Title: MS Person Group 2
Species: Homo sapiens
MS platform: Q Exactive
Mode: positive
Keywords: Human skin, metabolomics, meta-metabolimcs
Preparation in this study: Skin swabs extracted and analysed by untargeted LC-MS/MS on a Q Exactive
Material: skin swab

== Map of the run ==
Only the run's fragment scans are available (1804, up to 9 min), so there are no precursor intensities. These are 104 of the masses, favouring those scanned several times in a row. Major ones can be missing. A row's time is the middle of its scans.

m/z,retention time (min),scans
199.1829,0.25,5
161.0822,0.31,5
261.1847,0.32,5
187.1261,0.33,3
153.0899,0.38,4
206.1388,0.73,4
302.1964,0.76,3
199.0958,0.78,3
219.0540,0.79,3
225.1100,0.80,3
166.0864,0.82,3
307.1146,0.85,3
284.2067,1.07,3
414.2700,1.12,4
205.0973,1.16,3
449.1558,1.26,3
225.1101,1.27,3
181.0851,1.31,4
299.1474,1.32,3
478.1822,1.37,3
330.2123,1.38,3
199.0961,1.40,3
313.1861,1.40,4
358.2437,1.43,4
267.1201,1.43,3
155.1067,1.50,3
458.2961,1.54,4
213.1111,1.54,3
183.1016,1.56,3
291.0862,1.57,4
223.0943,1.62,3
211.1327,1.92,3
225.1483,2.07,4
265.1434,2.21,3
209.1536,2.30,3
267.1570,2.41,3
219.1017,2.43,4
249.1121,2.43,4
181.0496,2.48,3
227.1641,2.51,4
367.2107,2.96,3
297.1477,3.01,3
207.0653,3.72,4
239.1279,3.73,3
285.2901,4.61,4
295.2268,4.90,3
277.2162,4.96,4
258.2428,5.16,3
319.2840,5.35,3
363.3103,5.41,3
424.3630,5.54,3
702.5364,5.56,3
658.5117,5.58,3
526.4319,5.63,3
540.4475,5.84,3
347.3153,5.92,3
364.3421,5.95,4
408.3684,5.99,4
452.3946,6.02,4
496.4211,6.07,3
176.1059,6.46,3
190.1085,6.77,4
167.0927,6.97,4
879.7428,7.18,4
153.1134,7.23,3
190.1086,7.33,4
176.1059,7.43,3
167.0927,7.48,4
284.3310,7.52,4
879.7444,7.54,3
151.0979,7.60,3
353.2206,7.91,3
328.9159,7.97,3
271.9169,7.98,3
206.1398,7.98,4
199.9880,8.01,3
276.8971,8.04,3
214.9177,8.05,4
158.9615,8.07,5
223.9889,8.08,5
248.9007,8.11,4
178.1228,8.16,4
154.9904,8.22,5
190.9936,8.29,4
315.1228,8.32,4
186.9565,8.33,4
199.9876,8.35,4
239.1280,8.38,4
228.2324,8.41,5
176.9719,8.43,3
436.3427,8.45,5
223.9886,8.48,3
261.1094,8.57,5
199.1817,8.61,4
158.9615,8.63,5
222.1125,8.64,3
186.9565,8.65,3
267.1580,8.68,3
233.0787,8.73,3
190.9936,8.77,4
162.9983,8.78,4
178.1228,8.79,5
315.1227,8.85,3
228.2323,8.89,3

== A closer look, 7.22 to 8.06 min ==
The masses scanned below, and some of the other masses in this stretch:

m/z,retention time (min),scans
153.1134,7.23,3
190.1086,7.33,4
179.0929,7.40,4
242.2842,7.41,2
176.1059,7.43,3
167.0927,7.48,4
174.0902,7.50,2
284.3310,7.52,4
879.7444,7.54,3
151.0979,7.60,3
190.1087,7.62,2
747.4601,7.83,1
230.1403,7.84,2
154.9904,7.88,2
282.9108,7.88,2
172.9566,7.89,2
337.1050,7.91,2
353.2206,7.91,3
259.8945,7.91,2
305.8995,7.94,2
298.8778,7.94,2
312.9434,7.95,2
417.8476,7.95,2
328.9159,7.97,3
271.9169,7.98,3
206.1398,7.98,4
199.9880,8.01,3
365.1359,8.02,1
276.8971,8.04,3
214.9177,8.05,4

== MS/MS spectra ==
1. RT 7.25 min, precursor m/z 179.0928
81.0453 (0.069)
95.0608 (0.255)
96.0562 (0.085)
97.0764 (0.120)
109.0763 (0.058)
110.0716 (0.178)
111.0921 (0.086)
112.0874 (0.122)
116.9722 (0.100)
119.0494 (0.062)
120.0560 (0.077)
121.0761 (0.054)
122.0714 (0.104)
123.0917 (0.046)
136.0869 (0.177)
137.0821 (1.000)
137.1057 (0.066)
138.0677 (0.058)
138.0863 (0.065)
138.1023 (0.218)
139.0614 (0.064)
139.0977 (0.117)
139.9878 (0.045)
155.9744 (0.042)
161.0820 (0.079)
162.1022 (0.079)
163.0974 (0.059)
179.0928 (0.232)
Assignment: Likely formula C8H10N4O ([M+H]+, ion C8H11N4O+). (p = 0.83).
Peak assignments: m/z 179.0928 C8H11N4O+ (precursor); m/z 161.0820 C8H9N4+ (loss of H2O); m/z 139.0614 C5H7N4O+ (loss of C3H4); m/z 137.0821 C6H9N4+ (loss of C2H2O); m/z 136.0869 C7H10N3+ (loss of HNCO); m/z 123.0917 C7H11N2+ (loss of CN2O); m/z 122.0714 C6H8N3+ (loss of C2H3NO); m/z 121.0761 C7H9N2+ (loss of CH2N2O); m/z 120.0560 C6H6N3+ (loss of C2H5NO); m/z 112.0874 C5H10N3+ (loss of C3HNO); m/z 111.0921 C6H11N2+ (loss of C2N2O); m/z 110.0716 C5H8N3+ (loss of C3H3NO); m/z 109.0763 C6H9N2+ (loss of C2H2N2O); m/z 97.0764 C5H9N2+ (loss of C3H2N2O); m/z 96.0562 C4H6N3+ (loss of C4H5NO); m/z 95.0608 C5H7N2+ (loss of C3H4N2O); m/z 81.0453 C4H5N2+ (loss of C4H6N2O)

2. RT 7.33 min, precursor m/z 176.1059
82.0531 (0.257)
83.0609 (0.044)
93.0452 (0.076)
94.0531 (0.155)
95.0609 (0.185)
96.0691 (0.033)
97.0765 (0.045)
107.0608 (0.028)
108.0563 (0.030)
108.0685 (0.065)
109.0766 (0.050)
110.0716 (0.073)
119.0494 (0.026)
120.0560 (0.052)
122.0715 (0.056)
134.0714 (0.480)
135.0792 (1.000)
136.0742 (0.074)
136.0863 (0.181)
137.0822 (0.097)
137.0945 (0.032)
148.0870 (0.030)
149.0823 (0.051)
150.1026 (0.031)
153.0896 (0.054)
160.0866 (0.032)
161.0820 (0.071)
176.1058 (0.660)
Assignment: By mass alone: 149.0823 C7H9N4+, 137.0822 C6H9N4+, 134.0714 C7H8N3+, 122.0715 C6H8N3+, 120.0560 C6H6N3+, 110.0716 C5H8N3+.

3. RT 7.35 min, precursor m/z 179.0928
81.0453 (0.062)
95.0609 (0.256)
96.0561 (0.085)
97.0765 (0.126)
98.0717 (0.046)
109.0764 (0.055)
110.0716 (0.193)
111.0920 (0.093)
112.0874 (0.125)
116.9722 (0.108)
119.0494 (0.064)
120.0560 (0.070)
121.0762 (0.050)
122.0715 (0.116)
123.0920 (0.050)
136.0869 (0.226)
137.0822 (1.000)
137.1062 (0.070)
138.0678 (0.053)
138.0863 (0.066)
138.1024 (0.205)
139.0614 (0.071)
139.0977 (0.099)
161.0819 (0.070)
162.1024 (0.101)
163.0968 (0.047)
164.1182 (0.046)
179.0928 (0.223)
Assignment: Likely formula C8H10N4O ([M+H]+, ion C8H11N4O+). (p = 0.83).
Peak assignments: m/z 179.0928 C8H11N4O+ (precursor); m/z 161.0819 C8H9N4+ (loss of H2O); m/z 139.0614 C5H7N4O+ (loss of C3H4); m/z 137.0822 C6H9N4+ (loss of C2H2O); m/z 136.0869 C7H10N3+ (loss of HNCO); m/z 123.0920 C7H11N2+ (loss of CN2O); m/z 122.0715 C6H8N3+ (loss of C2H3NO); m/z 121.0762 C7H9N2+ (loss of CH2N2O); m/z 120.0560 C6H6N3+ (loss of C2H5NO); m/z 112.0874 C5H10N3+ (loss of C3HNO); m/z 111.0920 C6H11N2+ (loss of C2N2O); m/z 110.0716 C5H8N3+ (loss of C3H3NO); m/z 109.0764 C6H9N2+ (loss of C2H2N2O); m/z 98.0717 C4H8N3+ (loss of C4H3NO); m/z 97.0765 C5H9N2+ (loss of C3H2N2O); m/z 96.0561 C4H6N3+ (loss of C4H5NO); m/z 95.0609 C5H7N2+ (loss of C3H4N2O); m/z 81.0453 C4H5N2+ (loss of C4H6N2O)

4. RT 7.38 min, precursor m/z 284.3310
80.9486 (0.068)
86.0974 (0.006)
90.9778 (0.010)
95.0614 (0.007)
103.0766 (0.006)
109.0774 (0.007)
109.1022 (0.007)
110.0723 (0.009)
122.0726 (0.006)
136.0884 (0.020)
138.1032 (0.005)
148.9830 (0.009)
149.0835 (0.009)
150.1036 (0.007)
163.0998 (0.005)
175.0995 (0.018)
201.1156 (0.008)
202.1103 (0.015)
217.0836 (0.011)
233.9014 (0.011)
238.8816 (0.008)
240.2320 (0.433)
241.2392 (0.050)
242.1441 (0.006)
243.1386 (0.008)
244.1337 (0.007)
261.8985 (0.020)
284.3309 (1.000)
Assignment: Best ion formula, uncertain: C19H42N+. This scan alone may not settle the call.

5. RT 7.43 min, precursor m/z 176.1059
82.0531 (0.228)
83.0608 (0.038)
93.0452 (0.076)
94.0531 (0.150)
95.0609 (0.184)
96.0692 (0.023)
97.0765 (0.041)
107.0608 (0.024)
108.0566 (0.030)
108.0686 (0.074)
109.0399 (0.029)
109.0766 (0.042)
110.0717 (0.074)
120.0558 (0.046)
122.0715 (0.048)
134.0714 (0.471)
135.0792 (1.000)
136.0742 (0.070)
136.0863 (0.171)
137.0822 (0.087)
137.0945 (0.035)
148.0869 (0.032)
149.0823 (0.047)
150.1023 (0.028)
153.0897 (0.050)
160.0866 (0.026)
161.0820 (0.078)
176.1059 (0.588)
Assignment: By mass alone: 137.0822 C6H9N4+, 134.0714 C7H8N3+, 110.0717 C5H8N3+.

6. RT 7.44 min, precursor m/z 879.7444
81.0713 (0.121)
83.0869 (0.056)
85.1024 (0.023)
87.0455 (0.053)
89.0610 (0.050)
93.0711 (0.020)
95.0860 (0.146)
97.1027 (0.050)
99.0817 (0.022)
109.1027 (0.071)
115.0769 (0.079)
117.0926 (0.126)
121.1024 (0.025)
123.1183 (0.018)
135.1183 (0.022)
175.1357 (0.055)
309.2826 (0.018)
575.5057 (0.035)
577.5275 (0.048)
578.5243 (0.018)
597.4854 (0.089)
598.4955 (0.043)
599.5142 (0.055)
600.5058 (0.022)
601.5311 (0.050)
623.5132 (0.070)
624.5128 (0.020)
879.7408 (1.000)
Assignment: Best ion formula, uncertain: C55H100NaO6+. This scan alone may not settle the call.

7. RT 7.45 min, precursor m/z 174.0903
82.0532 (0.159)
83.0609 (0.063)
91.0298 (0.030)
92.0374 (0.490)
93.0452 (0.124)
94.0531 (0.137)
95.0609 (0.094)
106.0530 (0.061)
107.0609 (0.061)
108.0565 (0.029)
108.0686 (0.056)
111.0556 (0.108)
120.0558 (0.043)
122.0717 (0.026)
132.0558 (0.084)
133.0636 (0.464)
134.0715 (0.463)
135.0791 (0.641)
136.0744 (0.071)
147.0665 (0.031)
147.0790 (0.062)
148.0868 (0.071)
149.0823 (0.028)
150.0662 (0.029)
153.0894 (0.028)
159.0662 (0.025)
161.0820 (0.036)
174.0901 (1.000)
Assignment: By mass alone: 134.0715 C7H8N3+, 132.0558 C7H6N3+, 120.0558 C6H6N3+, 107.0609 C6H7N2+.

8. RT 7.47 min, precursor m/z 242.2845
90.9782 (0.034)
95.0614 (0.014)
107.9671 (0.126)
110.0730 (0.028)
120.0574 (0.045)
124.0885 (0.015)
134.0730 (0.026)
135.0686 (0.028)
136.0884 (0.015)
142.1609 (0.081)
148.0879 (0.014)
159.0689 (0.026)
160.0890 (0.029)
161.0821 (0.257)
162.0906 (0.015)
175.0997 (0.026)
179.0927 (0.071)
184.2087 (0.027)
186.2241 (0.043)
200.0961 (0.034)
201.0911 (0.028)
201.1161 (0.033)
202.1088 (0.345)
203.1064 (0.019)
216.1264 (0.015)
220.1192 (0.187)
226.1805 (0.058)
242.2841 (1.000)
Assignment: Best ion formula, uncertain: C16H36N+.

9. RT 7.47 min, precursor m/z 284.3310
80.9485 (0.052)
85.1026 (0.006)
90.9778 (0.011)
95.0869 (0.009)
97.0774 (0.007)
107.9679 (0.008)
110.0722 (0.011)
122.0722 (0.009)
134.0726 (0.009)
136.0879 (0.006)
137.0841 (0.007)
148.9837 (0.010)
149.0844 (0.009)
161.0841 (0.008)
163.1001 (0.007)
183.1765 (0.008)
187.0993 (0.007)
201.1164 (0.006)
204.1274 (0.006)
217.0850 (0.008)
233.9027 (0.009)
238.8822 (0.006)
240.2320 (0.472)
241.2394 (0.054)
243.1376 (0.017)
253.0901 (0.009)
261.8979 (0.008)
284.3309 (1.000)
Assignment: Best ion formula, uncertain: C19H42N+. This scan alone may not settle the call.

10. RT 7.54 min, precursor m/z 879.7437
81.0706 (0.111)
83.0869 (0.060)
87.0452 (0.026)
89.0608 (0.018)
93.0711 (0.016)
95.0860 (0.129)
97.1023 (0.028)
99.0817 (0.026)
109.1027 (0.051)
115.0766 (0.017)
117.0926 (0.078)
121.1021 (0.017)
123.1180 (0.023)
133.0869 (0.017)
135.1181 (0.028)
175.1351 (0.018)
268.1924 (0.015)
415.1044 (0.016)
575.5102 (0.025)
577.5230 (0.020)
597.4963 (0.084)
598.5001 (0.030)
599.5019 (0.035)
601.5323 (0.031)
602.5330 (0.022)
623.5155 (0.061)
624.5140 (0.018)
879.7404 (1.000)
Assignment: Composition C55H100NaO6+; not identified further. This scan alone may not settle the call.

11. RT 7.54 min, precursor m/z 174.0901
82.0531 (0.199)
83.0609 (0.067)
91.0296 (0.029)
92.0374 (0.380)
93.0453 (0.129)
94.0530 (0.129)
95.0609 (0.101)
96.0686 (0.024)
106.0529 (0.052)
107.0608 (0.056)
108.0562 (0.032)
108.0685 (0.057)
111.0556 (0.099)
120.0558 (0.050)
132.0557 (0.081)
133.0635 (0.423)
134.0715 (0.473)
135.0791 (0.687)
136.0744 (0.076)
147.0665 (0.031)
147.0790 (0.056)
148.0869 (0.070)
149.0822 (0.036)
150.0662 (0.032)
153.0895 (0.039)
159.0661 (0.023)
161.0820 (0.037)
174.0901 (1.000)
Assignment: By mass alone: 161.0820 C8H9N4+, 134.0715 C7H8N3+, 132.0557 C7H6N3+, 120.0558 C6H6N3+, 107.0608 C6H7N2+.

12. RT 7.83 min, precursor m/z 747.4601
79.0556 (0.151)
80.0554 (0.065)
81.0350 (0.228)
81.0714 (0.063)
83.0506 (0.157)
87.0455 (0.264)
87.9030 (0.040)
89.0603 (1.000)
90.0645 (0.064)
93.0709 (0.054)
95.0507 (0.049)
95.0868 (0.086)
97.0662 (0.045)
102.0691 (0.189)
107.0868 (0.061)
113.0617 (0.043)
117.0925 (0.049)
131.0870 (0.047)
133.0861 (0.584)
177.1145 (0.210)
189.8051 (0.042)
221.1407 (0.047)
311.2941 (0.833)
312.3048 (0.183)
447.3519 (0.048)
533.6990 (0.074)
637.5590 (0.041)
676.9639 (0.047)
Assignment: By mass alone: 89.0603 C4H9O2+. Possible markers: 89.0603 (polyethylene glycol unit).

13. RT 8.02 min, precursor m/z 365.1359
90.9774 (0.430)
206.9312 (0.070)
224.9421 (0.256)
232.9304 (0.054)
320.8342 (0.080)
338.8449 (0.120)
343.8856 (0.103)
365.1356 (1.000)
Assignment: Best ion formula, uncertain: C20H22NaO5+. Another ion of the same compound would help confirm this.

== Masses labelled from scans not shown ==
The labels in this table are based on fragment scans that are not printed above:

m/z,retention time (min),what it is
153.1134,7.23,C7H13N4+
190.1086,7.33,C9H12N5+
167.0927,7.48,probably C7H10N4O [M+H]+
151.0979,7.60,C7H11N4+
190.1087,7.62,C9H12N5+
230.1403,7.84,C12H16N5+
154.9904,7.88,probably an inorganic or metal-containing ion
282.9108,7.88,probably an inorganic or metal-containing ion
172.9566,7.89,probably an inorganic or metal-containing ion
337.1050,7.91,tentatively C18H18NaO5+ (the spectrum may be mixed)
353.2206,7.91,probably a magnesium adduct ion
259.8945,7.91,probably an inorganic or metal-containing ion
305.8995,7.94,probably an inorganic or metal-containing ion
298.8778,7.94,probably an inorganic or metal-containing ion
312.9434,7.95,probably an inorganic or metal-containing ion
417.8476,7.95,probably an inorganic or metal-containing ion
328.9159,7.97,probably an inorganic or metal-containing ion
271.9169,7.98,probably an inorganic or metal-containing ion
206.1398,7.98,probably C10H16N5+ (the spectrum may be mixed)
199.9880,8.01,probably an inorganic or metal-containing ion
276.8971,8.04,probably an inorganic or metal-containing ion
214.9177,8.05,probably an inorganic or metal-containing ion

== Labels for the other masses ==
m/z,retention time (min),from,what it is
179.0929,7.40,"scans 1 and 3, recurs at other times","probably C8H10N4O [M+H]+ (perhaps background, or a peak's tail)"
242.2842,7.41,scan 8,tentatively C16H36N+
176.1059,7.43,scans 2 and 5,unassigned
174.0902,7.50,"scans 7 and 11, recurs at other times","unassigned (perhaps background, or a peak's tail)"
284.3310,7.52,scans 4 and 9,tentatively C19H42N+
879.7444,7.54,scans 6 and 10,tentatively C55H100NaO6+
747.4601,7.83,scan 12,unassigned
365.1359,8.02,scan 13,tentatively C20H22NaO5+